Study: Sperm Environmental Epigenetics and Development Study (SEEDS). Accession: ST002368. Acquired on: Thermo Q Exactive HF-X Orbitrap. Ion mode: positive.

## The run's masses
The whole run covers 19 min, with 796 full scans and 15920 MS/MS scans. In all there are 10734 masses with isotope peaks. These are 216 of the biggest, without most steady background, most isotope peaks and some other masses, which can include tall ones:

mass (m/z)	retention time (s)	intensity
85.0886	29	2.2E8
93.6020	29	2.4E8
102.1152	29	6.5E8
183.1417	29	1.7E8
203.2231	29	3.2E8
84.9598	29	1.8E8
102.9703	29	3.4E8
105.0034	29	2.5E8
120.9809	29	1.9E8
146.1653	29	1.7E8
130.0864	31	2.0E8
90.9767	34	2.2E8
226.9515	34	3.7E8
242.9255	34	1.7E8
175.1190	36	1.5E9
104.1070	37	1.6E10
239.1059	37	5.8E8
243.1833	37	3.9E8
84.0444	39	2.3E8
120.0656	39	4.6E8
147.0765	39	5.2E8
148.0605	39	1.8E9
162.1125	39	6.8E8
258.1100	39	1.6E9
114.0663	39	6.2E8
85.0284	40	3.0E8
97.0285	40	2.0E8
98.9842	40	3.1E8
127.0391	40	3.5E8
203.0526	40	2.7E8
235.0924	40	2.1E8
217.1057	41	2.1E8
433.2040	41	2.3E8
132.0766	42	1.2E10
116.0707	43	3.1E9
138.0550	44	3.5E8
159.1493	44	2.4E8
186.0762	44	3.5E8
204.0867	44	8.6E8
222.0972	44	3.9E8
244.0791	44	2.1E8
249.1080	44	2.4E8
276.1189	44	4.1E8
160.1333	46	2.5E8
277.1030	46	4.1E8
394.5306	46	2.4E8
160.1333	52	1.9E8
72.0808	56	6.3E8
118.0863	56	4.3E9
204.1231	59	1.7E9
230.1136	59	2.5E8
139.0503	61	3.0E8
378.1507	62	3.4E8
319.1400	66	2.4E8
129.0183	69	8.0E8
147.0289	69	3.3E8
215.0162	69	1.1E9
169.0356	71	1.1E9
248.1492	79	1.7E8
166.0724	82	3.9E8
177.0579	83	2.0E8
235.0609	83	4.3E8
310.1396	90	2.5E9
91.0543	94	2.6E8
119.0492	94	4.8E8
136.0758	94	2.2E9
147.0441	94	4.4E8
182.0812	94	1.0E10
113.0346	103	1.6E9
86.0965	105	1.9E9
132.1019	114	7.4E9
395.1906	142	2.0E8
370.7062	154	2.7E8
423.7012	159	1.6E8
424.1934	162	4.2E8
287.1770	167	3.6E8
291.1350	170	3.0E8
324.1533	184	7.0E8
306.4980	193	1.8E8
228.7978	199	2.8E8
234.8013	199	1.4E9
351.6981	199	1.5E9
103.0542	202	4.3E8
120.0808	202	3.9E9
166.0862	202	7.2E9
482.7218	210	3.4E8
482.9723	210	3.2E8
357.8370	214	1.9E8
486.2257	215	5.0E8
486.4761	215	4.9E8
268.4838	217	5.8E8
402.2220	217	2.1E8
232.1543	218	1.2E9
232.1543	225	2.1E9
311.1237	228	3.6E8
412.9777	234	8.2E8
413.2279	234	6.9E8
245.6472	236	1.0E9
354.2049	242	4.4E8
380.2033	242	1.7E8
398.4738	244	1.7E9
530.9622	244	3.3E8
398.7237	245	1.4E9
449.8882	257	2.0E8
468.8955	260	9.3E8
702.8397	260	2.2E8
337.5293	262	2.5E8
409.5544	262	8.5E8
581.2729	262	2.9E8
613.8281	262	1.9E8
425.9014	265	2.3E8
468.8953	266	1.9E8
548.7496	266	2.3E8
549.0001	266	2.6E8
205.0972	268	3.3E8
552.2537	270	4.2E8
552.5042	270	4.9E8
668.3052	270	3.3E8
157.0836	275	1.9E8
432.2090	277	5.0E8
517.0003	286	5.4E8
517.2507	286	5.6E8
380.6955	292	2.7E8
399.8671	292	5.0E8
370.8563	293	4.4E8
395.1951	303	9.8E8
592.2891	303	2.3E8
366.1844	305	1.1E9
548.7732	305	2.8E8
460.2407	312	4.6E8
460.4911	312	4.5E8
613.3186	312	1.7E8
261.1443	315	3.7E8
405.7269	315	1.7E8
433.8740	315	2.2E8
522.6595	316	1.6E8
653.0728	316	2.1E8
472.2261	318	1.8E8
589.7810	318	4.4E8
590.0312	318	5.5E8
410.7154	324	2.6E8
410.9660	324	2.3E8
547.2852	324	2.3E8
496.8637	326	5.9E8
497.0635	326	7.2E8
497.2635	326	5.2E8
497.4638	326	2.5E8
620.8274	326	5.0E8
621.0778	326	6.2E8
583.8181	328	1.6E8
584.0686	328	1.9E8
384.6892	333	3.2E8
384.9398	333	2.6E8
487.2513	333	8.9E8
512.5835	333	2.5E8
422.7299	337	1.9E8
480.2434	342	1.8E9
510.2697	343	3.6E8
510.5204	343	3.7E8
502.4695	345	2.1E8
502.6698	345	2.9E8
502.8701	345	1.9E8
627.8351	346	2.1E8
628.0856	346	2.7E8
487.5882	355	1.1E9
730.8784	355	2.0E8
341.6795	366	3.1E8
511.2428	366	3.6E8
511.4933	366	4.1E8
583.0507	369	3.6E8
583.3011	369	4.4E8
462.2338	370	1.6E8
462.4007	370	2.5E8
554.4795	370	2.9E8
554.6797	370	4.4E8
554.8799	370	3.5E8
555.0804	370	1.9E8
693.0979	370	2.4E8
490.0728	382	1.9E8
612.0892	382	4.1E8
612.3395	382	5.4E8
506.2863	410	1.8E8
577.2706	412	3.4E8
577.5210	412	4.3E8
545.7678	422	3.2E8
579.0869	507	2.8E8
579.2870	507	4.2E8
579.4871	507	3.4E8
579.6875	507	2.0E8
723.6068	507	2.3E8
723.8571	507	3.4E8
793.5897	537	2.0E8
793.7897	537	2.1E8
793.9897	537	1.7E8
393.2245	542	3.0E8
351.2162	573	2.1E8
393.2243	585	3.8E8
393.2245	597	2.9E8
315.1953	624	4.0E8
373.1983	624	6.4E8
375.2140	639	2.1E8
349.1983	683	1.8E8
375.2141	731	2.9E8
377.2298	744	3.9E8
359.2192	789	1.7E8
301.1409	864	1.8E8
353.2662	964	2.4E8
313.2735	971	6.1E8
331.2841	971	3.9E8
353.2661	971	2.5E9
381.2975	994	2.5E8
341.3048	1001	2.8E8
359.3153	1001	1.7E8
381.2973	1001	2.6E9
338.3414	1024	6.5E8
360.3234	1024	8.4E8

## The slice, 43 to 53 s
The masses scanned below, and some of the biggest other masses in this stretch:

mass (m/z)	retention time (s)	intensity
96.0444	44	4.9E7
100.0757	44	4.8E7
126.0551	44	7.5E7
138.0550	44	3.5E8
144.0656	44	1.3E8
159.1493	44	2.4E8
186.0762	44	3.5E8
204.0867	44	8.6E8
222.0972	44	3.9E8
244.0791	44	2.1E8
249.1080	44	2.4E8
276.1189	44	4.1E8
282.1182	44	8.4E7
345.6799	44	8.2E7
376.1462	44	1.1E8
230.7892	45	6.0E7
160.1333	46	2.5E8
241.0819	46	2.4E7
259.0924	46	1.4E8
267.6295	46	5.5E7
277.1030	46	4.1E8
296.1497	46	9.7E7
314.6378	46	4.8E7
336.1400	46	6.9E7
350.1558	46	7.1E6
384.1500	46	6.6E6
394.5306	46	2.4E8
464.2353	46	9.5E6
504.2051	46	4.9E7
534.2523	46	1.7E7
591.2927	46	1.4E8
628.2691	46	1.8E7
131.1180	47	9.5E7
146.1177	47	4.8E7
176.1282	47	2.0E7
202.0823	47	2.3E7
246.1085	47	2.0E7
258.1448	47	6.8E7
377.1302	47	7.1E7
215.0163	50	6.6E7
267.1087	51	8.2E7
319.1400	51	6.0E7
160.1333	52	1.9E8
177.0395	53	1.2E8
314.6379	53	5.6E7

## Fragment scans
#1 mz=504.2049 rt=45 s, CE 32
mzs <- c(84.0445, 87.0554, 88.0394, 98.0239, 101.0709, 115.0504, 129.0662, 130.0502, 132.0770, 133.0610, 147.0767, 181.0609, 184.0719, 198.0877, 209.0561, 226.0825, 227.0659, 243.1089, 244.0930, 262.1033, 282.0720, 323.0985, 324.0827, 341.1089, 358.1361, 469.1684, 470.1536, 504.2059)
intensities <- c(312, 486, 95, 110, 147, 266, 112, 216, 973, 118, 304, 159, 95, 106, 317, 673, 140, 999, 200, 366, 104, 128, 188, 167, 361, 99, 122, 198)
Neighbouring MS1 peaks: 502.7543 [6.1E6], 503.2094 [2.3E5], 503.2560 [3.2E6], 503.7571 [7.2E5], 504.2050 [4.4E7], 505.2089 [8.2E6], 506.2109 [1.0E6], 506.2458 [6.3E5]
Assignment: Ion C18H30N7O10+, likely [M+H]+ of C18H29N7O10; structure open. (p = 1.00). Likely class: Polypeptides.
Fragment ions: 84.0445 C4H6NO+ | 87.0554 C3H7N2O+ | 88.0394 C3H6NO2+ | 98.0239 C4H4NO2+ | 101.0709 C4H9N2O+ | 115.0504 C4H7N2O2+ | 129.0662 C5H9N2O2+ | 130.0502 C5H8NO3+ | 132.0770 C4H10N3O2+ | 133.0610 C4H9N2O3+ | 147.0767 C5H11N2O3+ | 181.0609 C8H9N2O3+ | 184.0719 C7H10N3O3+ | 198.0877 C8H12N3O3+ | 209.0561 C9H9N2O4+ | 226.0825 C9H12N3O4+ | 227.0659 C9H11N2O5+ | 243.1089 C9H15N4O4+ | 244.0930 C9H14N3O5+ | 262.1033 C9H16N3O6+ | 282.0720 C11H12N3O6+ | 324.0827 C13H14N3O7+ | 341.1089 C13H17N4O7+ | 358.1361 C13H20N5O7+ | 469.1684 C18H25N6O9+ (loss of H2O + NH3) | 504.2059 C18H30N7O10+ precursor
Ranked candidates for C18H29N7O10 [M+H]+: NC(=O)CCC(NC(=O)C(CC(=O)O)NC(=O)C(CCC(N)=O)NC(=O)C(N)CC(N)=O)C(=O)O (in silico): 21% | other: 79%

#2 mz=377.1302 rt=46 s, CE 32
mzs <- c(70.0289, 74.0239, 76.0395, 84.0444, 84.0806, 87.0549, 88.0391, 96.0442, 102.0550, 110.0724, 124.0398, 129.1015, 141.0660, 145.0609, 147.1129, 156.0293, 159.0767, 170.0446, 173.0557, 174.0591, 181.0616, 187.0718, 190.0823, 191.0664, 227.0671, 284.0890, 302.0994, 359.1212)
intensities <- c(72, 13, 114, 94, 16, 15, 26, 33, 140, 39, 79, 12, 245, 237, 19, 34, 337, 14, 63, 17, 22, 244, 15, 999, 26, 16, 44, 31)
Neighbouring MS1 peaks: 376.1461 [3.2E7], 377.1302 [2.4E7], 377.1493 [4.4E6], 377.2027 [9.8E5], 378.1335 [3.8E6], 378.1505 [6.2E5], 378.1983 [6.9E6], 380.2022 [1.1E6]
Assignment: Ion C13H21N4O9+, likely [M+H]+ of C13H20N4O9; structure open. (p = 1.00).
Fragment ions: 70.0289 C3H4NO+ | 76.0395 C2H6NO2+ | 84.0444 C4H6NO+ | 102.0550 C4H8NO2+ | 124.0398 C6H6NO2+ | 141.0660 C6H9N2O2+ | 145.0609 C5H9N2O3+ | 159.0767 C6H11N2O3+ | 173.0557 C6H9N2O4+ | 187.0718 C7H11N2O4+ | 191.0664 C6H11N2O5+ | 302.0994 C11H16N3O7+ (loss of C2H5NO2)
Ranked candidates for C13H20N4O9 [M+H]+: NCC(=O)NC(CCC(=O)O)C(=O)NC(CC(=O)O)C(=O)NCC(=O)O (in silico): 11% | other: 89%

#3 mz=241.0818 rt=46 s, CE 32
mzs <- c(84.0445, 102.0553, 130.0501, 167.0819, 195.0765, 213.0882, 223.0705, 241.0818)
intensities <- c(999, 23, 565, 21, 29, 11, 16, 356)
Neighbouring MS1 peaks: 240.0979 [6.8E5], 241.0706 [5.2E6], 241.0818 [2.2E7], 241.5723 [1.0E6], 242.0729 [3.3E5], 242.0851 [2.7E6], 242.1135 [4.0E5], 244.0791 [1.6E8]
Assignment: The ion is C10H13N2O5+. (p = 0.99). Likely class: Carboxylic acids and derivatives.
Fragment ions: 84.0445 C4H6NO+ | 130.0501 C5H8NO3+ | 241.0818 C10H13N2O5+ precursor

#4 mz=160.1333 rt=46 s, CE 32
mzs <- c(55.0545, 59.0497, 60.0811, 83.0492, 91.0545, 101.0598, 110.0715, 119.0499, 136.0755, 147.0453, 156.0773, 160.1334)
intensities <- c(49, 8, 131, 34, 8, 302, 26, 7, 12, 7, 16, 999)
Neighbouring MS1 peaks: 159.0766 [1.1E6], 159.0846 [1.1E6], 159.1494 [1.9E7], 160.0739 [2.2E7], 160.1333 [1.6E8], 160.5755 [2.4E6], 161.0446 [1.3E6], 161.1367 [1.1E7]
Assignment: The ion is C8H18NO2+. (p = 1.00).
Fragment ions: 55.0545 C4H7+ | 60.0811 C3H10N+ | 83.0492 C5H7O+ | 101.0598 C5H9O2+ (loss of C3H9N) | 160.1334 C8H18NO2+ precursor

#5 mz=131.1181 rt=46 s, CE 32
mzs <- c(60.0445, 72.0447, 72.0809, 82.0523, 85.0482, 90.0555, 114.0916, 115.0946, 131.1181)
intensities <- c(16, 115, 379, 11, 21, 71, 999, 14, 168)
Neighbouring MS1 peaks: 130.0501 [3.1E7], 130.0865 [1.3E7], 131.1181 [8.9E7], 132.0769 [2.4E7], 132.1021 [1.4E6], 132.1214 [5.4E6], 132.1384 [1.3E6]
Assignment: The ion is C6H15N2O+. (p = 1.00). Likely class: Carboximidic acids and derivatives. Possibly formed in the source.
Fragment ions: 72.0447 C3H6NO+ (loss of C3H9N) | 72.0809 C4H10N+ (loss of C2H5NO) | 114.0916 C6H12NO+ (loss of NH3) | 131.1181 C6H15N2O+ precursor

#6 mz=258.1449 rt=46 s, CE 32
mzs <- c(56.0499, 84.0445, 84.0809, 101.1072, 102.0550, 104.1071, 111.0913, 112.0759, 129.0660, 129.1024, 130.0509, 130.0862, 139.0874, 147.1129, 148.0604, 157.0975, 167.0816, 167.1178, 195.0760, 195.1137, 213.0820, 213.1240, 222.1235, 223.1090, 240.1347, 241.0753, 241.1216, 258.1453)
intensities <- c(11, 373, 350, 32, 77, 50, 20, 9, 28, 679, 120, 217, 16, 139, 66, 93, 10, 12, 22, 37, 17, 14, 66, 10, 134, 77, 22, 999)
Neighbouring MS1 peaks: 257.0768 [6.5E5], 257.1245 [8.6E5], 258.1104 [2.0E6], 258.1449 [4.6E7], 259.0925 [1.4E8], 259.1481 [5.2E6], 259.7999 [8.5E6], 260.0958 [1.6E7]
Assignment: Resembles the [M+H]+ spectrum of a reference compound (NC(CCCCNC(=O)CCC(N)C(=O)O)C(=O)O, m/z 276.1554); the precursor differs by -H2O. (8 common, 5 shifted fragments) That gives C11H20N3O4+. Treat the relationship as a lead only.
Fragment ions: 56.0499 C3H6N+ | 84.0445 C4H6NO+ | 84.0809 C5H10N+ | 101.1072 C5H13N2+ | 102.0550 C4H8NO2+ | 111.0913 C6H11N2+ | 112.0759 C6H10NO+ | 129.1024 C6H13N2O+ | 130.0509 C5H8NO3+ | 130.0862 C6H12NO2+ | 147.1129 C6H15N2O2+ | 148.0604 C5H10NO4+ | 167.1178 C9H15N2O+ (loss of C2H5NO3) | 195.1137 C10H15N2O2+ (loss of CH5NO2) | 213.1240 C10H17N2O3+ (loss of CH3NO) | 240.1347 C11H18N3O3+ (loss of H2O) | 258.1453 C11H20N3O4+ precursor

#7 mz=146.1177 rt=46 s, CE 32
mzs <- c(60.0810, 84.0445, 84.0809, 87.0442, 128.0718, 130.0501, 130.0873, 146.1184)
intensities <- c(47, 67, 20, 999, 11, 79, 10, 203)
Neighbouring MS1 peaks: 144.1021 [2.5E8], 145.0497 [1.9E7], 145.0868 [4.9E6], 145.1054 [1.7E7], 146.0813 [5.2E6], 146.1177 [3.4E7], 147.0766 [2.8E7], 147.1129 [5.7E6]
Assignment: [M]+ of C7H16NO2; best candidate, uncertain: Acetylcholine, CC(=O)OCC[N+](C)(C)C. (p = 0.65).
Fragment ions: 60.0810 C3H10N+ (loss of C4H6O2) | 84.0445 C4H6NO+ | 87.0442 C4H7O2+ (loss of C3H9N) | 146.1184 C7H16NO2+ precursor
Ranked candidates for C7H16NO2 [M]+: Acetylcholine, CC(=O)OCC[N+](C)(C)C: 65% | other: 35%

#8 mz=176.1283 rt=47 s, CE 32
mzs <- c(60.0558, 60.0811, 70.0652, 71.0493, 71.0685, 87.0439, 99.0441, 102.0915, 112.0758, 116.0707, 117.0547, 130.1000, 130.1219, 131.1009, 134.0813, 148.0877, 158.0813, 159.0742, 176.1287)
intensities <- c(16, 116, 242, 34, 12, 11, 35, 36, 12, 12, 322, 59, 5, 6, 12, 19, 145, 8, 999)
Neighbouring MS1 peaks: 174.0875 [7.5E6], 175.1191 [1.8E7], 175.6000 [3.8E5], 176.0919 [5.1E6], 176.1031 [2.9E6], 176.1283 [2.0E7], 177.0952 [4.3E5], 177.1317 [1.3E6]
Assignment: The ion is C8H18NO3+. (p = 0.99).
Fragment ions: 60.0811 C3H10N+ | 70.0652 C4H8N+ | 71.0493 C4H7O+ | 99.0441 C5H7O2+ | 102.0915 C5H12NO+ (loss of C3H6O2) | 117.0547 C5H9O3+ (loss of C3H9N) | 176.1287 C8H18NO3+ precursor
Ranked candidates for C8H18NO3 [M]+: [(2R)-2-hydroxy-4-methoxy-4-oxobutyl]-trimethylazanium, COC(=O)CC(O)C[N+](C)(C)C: 17% | other: 83%

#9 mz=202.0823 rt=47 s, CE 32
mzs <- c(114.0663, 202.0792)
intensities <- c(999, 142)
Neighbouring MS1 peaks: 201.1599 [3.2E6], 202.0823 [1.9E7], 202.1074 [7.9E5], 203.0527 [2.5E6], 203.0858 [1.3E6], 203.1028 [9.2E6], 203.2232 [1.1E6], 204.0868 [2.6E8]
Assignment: The ion is C7H12N3O4+. This scan alone may not settle the call. (p = 0.98).
Fragment ions: 114.0663 C4H8N3O+ (loss of C3H4O3)

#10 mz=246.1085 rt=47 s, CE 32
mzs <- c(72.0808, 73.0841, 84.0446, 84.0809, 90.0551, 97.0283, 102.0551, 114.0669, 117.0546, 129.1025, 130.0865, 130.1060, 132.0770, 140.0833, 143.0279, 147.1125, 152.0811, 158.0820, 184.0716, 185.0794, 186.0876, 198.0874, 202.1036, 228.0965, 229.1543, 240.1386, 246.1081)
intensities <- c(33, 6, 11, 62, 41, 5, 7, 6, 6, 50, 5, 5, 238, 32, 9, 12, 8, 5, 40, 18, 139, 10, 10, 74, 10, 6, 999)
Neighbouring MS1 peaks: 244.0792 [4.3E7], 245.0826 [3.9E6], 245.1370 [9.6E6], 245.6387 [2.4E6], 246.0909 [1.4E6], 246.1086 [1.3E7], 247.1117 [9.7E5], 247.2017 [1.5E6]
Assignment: The ion is C9H16N3O5+. (p = 0.97).
Fragment ions: 72.0808 C4H10N+ | 84.0446 C4H6NO+ | 84.0809 C5H10N+ | 90.0551 C3H8NO2+ | 129.1025 C6H13N2O+ | 132.0770 C4H10N3O2+ | 147.1125 C6H15N2O2+ (loss of C3HNO3) | 184.0716 C7H10N3O3+ (loss of C2H6O2) | 186.0876 C7H12N3O3+ (loss of C2H4O2) | 198.0874 C8H12N3O3+ (loss of CH4O2) | 246.1081 C9H16N3O5+ precursor

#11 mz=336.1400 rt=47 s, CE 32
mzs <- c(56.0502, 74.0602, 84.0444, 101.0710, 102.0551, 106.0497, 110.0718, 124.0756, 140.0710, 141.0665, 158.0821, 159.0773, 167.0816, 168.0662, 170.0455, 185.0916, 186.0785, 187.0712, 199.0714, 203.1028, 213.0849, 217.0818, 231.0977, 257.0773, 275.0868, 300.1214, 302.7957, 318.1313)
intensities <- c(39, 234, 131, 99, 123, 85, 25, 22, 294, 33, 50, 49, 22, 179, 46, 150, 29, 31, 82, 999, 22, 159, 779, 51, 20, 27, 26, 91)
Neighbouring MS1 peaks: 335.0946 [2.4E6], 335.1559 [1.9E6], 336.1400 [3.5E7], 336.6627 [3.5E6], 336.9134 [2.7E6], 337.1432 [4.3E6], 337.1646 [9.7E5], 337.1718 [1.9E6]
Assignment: Tentatively Thr-Glu-Ser, CC(O)C(N)C(=O)NC(CCC(=O)O)C(=O)NC(CO)C(=O)O or a related isomer (C12H21N3O8, [M+H]+). (p = 0.52). Likely class: Polypeptides.
Fragment ions: 74.0602 C3H8NO+ | 84.0444 C4H6NO+ | 101.0710 C4H9N2O+ | 102.0551 C4H8NO2+ | 106.0497 C3H8NO3+ | 140.0710 C7H10NO2+ | 158.0821 C7H12NO3+ | 159.0773 C6H11N2O3+ | 168.0662 C8H10NO3+ | 170.0455 C7H8NO4+ | 185.0916 C8H13N2O3+ | 199.0714 C8H11N2O4+ | 203.1028 C8H15N2O4+ | 217.0818 C8H13N2O5+ | 231.0977 C9H15N2O5+ | 257.0773 C10H13N2O6+
Ranked candidates for C12H21N3O8 [M+H]+: Thr-Glu-Ser, CC(O)C(N)C(=O)NC(CCC(=O)O)C(=O)NC(CO)C(=O)O: 38% | other: 62%

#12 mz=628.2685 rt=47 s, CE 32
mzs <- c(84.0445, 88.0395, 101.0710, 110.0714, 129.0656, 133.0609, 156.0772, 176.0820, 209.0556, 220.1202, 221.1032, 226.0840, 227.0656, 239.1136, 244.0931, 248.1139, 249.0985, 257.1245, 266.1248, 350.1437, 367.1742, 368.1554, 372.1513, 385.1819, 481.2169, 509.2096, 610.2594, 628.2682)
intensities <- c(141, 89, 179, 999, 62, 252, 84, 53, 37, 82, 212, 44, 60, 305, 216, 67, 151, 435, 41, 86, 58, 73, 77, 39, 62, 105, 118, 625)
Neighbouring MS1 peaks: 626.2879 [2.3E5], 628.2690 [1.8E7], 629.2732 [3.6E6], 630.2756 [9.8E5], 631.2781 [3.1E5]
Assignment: Ion C24H38N9O11+, likely [M+H]+ of C24H37N9O11; structure open. (p = 1.00). Likely class: Polypeptides.
Fragment ions: 84.0445 C4H6NO+ | 88.0395 C3H6NO2+ | 101.0710 C4H9N2O+ | 110.0714 C5H8N3+ | 129.0656 C5H9N2O2+ | 133.0609 C4H9N2O3+ | 156.0772 C6H10N3O2+ | 176.0820 C9H10N3O+ | 220.1202 C10H14N5O+ | 226.0840 C10H8N7+ | 227.0656 C9H11N2O5+ | 244.0931 C9H14N3O5+ | 249.0985 C11H13N4O3+ | 257.1245 C10H17N4O4+ | 266.1248 C11H16N5O3+ | 368.1554 C14H26NO10+ | 509.2096 C20H29N8O8+ | 610.2594 C24H36N9O10+ (loss of H2O) | 628.2682 C24H38N9O11+ precursor
Ranked candidates for C24H37N9O11 [M+H]+: CC(O)C(NC(=O)C(Cc1cnc[nH]1)NC(=O)C(CCC(N)=O)NC(=O)C(CCC(N)=O)NC(=O)C(N)CC(=O)O)C(=O)O (in silico): 20% | other: 80%

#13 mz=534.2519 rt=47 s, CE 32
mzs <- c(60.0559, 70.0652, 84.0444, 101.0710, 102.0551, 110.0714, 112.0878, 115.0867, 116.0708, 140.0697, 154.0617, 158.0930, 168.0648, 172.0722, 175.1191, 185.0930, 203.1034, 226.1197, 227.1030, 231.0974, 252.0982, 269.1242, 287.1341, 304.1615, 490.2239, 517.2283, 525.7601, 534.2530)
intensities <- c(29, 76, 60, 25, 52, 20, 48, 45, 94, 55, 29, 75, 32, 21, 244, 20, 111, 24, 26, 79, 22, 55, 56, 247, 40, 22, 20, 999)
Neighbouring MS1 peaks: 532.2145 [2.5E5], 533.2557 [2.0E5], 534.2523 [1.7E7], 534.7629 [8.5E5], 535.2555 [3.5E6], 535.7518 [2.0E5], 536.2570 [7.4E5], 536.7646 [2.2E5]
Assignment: Ion C20H36N7O10+, likely [M+H]+ of C20H35N7O10; structure open. (p = 1.00). Likely class: Polypeptides.
Fragment ions: 70.0652 C4H8N+ | 84.0444 C4H6NO+ | 101.0710 C4H9N2O+ | 102.0551 C4H8NO2+ | 110.0714 C5H8N3+ | 112.0878 C5H10N3+ | 115.0867 C5H11N2O+ | 116.0708 C5H10NO2+ | 140.0697 C5H8N4O+• | 154.0617 C6H8N3O2+ | 158.0930 C6H12N3O2+ | 168.0648 C8H10NO3+ | 172.0722 C6H10N3O3+ | 175.1191 C6H15N4O2+ | 185.0930 C8H13N2O3+ | 226.1197 C10H16N3O3+ | 227.1030 C10H15N2O4+ | 231.0974 C9H15N2O5+ | 252.0982 C11H14N3O4+ | 287.1341 C10H23O9+ | 304.1615 C11H22N5O5+ | 534.2530 C20H36N7O10+ precursor
Ranked candidates for C20H35N7O10 [M+H]+: CC(O)C(N)C(=O)NC(CCC(=O)O)C(=O)NC(CCC(=O)O)C(=O)NC(CCCNC(=N)N)C(=O)O (in silico): 18% | other: 82%

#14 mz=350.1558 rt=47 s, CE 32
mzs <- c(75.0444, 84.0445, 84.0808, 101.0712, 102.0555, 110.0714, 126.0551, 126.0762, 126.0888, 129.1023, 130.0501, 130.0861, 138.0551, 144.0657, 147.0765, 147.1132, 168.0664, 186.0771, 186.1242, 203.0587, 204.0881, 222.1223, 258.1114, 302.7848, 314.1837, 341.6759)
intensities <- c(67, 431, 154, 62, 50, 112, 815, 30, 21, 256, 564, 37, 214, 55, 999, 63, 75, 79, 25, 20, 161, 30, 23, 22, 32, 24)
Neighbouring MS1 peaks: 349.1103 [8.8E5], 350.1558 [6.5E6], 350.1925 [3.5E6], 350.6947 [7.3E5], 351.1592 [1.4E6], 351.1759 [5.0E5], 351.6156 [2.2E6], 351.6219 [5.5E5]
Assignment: Ion C13H24N3O8+, likely [M+H]+ of C13H23N3O8; structure open. (p = 0.94).
Fragment ions: 75.0444 C3H7O2+ | 84.0445 C4H6NO+ | 84.0808 C5H10N+ | 101.0712 C4H9N2O+ | 102.0555 C4H8NO2+ | 110.0714 C5H8N3+ | 126.0551 C6H8NO2+ | 129.1023 C6H13N2O+ | 130.0501 C5H8NO3+ | 138.0551 C7H8NO2+ | 144.0657 C6H10NO3+ | 147.0765 C5H11N2O3+ | 147.1132 C6H15N2O2+ | 168.0664 C8H10NO3+ | 186.0771 C8H12NO4+
Ranked candidates for C13H23N3O8 [M+H]+: CC(=O)NC1C(OC(=O)C(N)CCC(N)=O)OC(CO)C(O)C1O: 10% | CC(=O)NC(=O)C(N)COC1OC(CO)C(O)C(O)C1NC(C)=O: 9% | CC(=O)NC1C(NC(=O)CCC(N)C(=O)O)OC(CO)C(O)C1O (in silico): 7% | other: 74%

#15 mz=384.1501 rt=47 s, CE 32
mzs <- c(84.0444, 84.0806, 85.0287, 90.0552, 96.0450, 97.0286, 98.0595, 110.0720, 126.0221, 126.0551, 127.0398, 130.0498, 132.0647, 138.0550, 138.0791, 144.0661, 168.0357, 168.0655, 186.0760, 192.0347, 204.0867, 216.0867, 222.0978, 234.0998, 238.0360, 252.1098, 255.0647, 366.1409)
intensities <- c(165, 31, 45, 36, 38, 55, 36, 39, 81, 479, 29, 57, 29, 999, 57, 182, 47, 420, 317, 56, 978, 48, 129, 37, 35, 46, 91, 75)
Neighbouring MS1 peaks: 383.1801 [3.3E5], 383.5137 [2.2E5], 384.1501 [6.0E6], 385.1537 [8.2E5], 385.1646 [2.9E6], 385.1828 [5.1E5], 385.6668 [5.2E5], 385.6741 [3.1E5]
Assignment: Gal.beta.1-4GlcNAc, CC(=O)NC1C(O)OC(CO)C(OC2OC(CO)C(O)C(O)C2O)C1O or a close isomer (C14H25NO11, [M+H]+). (p = 0.99). Likely class: Organooxygen compounds.
Fragment ions: 84.0444 C4H6NO+ | 85.0287 C4H5O2+ | 97.0286 C5H5O2+ | 126.0551 C6H8NO2+ | 130.0498 C5H8NO3+ | 138.0550 C7H8NO2+ | 144.0661 C6H10NO3+ | 168.0655 C8H10NO3+ | 186.0760 C8H12NO4+ | 204.0867 C8H14NO5+ | 216.0867 C9H14NO5+ | 222.0978 C8H16NO6+ | 366.1409 C14H24NO10+ (loss of H2O)
Ranked candidates for C14H25NO11 [M+H]+: Gal.beta.1-4GlcNAc, CC(=O)NC1C(O)OC(CO)C(OC2OC(CO)C(O)C(O)C2O)C1O: 27% | Glycan Lacto-N-biose, CC(=O)NC1C(O)OC(CO)C(O)C1OC1OC(CO)C(O)C(O)C1O: 14% | beta-Galp-(1->6)-GlcNAcp, CC(=O)NC1C(O)OC(COC2OC(CO)C(O)C(O)C2O)C(O)C1O: 7% | beta-GalpNAc-(1->2)-Galp, CC(=O)NC1C(OC2C(O)OC(CO)C(O)C2O)OC(CO)C(O)C1O: 3% | other: 49%

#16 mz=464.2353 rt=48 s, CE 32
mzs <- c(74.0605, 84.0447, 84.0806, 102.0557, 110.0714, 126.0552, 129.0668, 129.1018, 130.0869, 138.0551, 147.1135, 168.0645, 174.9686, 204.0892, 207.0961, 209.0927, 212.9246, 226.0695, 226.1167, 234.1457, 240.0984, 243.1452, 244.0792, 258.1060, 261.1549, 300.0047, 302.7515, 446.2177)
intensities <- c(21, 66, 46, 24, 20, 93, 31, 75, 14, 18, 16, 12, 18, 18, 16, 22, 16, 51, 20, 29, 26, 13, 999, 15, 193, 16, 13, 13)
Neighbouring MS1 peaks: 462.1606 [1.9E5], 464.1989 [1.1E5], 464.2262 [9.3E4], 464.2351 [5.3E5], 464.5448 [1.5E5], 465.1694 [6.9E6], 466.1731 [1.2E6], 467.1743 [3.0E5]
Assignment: Mass differences fit C8H13NO5 to 261.1549. Low-mass fragments fit 126.0552 C6H8NO2+, 84.0447 C4H6NO+.

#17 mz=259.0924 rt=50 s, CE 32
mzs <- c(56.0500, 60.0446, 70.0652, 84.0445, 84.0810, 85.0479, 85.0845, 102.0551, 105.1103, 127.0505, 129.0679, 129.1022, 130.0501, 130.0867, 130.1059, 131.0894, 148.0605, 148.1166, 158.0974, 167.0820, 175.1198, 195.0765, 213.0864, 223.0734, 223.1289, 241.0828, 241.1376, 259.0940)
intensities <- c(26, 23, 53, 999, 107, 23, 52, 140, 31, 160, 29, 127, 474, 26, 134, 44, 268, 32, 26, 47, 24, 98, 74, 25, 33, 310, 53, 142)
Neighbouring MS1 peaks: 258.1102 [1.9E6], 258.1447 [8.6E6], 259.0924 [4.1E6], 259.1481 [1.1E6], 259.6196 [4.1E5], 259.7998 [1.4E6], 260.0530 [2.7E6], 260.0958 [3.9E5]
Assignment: The ion is C10H15N2O6+. (p = 1.00). Likely class: Carboxylic acids and derivatives.
Fragment ions: 70.0652 C4H8N+ | 84.0445 C4H6NO+ | 84.0810 C5H10N+ | 102.0551 C4H8NO2+ | 127.0505 C5H7N2O2+ | 129.1022 C6H13N2O+ | 130.0501 C5H8NO3+ | 148.0605 C5H10NO4+ | 167.0820 C8H11N2O2+ (loss of C2H4O4) | 195.0765 C9H11N2O3+ (loss of CH2O2 + H2O) | 213.0864 C9H13N2O4+ (loss of CH2O2) | 241.0828 C10H13N2O5+ (loss of H2O) | 259.0940 C10H15N2O6+ precursor

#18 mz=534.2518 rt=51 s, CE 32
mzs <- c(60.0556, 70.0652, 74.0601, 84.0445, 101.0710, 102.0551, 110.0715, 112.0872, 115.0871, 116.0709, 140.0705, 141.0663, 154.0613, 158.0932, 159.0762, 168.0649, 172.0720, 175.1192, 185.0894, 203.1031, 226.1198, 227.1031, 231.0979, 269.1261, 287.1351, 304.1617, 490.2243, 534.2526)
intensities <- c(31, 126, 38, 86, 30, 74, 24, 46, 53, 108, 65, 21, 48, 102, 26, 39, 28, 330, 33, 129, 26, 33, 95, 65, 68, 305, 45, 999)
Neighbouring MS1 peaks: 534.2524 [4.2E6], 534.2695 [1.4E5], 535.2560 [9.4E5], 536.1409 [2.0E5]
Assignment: Ion C20H36N7O10+, likely [M+H]+ of C20H35N7O10; structure open. (p = 1.00). Likely class: Polypeptides.
Fragment ions: 70.0652 C4H8N+ | 74.0601 C3H8NO+ | 84.0445 C4H6NO+ | 101.0710 C4H9N2O+ | 102.0551 C4H8NO2+ | 110.0715 C5H8N3+ | 112.0872 C5H10N3+ | 115.0871 C5H11N2O+ | 116.0709 C5H10NO2+ | 140.0705 C7H10NO2+ | 141.0663 C6H9N2O2+ | 154.0613 C6H8N3O2+ | 158.0932 C6H12N3O2+ | 159.0762 C6H11N2O3+ | 168.0649 C8H10NO3+ | 172.0720 C6H10N3O3+ | 175.1192 C6H15N4O2+ | 203.1031 C8H15N2O4+ | 227.1031 C10H15N2O4+ | 231.0979 C9H15N2O5+ | 269.1261 C13H19NO5+• | 287.1351 C11H19N4O5+ | 304.1617 C11H22N5O5+ | 490.2243 C18H32N7O9+ (loss of C2H4O) | 534.2526 C20H36N7O10+ precursor
Ranked candidates for C20H35N7O10 [M+H]+: CC(O)C(N)C(=O)NC(CCC(=O)O)C(=O)NC(CCC(=O)O)C(=O)NC(CCCNC(=N)N)C(=O)O (in silico): 18% | other: 82%

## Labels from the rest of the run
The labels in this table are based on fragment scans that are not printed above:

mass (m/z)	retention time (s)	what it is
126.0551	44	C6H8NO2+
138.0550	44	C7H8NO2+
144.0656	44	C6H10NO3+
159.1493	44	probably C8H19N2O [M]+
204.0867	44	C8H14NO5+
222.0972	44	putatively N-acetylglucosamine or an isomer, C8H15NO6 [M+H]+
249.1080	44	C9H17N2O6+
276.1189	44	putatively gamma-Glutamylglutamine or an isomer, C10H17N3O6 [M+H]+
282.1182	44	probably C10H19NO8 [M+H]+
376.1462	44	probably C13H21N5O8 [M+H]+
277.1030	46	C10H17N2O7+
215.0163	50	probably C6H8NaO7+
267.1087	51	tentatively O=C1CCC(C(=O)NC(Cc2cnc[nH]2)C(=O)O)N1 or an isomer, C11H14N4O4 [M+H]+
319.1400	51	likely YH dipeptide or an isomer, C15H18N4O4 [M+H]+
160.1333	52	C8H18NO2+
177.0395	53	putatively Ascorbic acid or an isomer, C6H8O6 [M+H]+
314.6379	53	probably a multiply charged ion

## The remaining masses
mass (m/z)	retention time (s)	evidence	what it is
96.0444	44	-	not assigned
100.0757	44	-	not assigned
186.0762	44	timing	probably [M+H-2H2O]+ of the molecule that gives 222.0972 (putatively N-acetylglucosamine or an isomer)
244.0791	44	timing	probably [M+Na]+ of the molecule that gives 222.0972 (putatively N-acetylglucosamine or an isomer)
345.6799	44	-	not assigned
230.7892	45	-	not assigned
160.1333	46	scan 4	C8H18NO2+
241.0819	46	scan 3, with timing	probably [M+H-2H2O]+ of the molecule that gives 277.1030 (C10H16N2O7)
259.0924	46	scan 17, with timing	probably [M+H-H2O]+ of the molecule that gives 277.1030 (C10H16N2O7)
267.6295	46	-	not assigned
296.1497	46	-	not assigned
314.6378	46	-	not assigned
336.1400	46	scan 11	tentatively Thr-Glu-Ser or an isomer, C12H21N3O8 [M+H]+
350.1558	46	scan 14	probably C13H23N3O8 [M+H]+
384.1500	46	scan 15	Gal.beta.1-4GlcNAc or an isomer, C14H25NO11 [M+H]+
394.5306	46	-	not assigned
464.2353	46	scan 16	not assigned
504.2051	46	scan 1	probably C18H29N7O10 [M+H]+
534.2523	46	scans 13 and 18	probably C20H35N7O10 [M+H]+
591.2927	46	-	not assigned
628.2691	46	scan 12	probably C24H37N9O11 [M+H]+
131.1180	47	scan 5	C6H15N2O+
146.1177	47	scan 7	tentatively Acetylcholine, C7H16NO2 [M]+
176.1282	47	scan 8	C8H18NO3+
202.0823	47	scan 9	probably C7H12N3O4+
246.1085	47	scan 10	C9H16N3O5+
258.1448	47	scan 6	C11H20N3O4+
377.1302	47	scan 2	probably C13H20N4O9 [M+H]+

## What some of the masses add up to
- At 44 s, 3 masses probably come from one molecule, putatively N-acetylglucosamine or an isomer (C8H15NO6): 222.0972 [M+H]+, 244.0791 [M+Na]+ and 186.0762 [M+H-2H2O]+.
- At 46 s, 3 masses probably come from one molecule, C10H16N2O7: 277.1030 [M+H]+, 259.0924 [M+H-H2O]+ and 241.0819 [M+H-2H2O]+.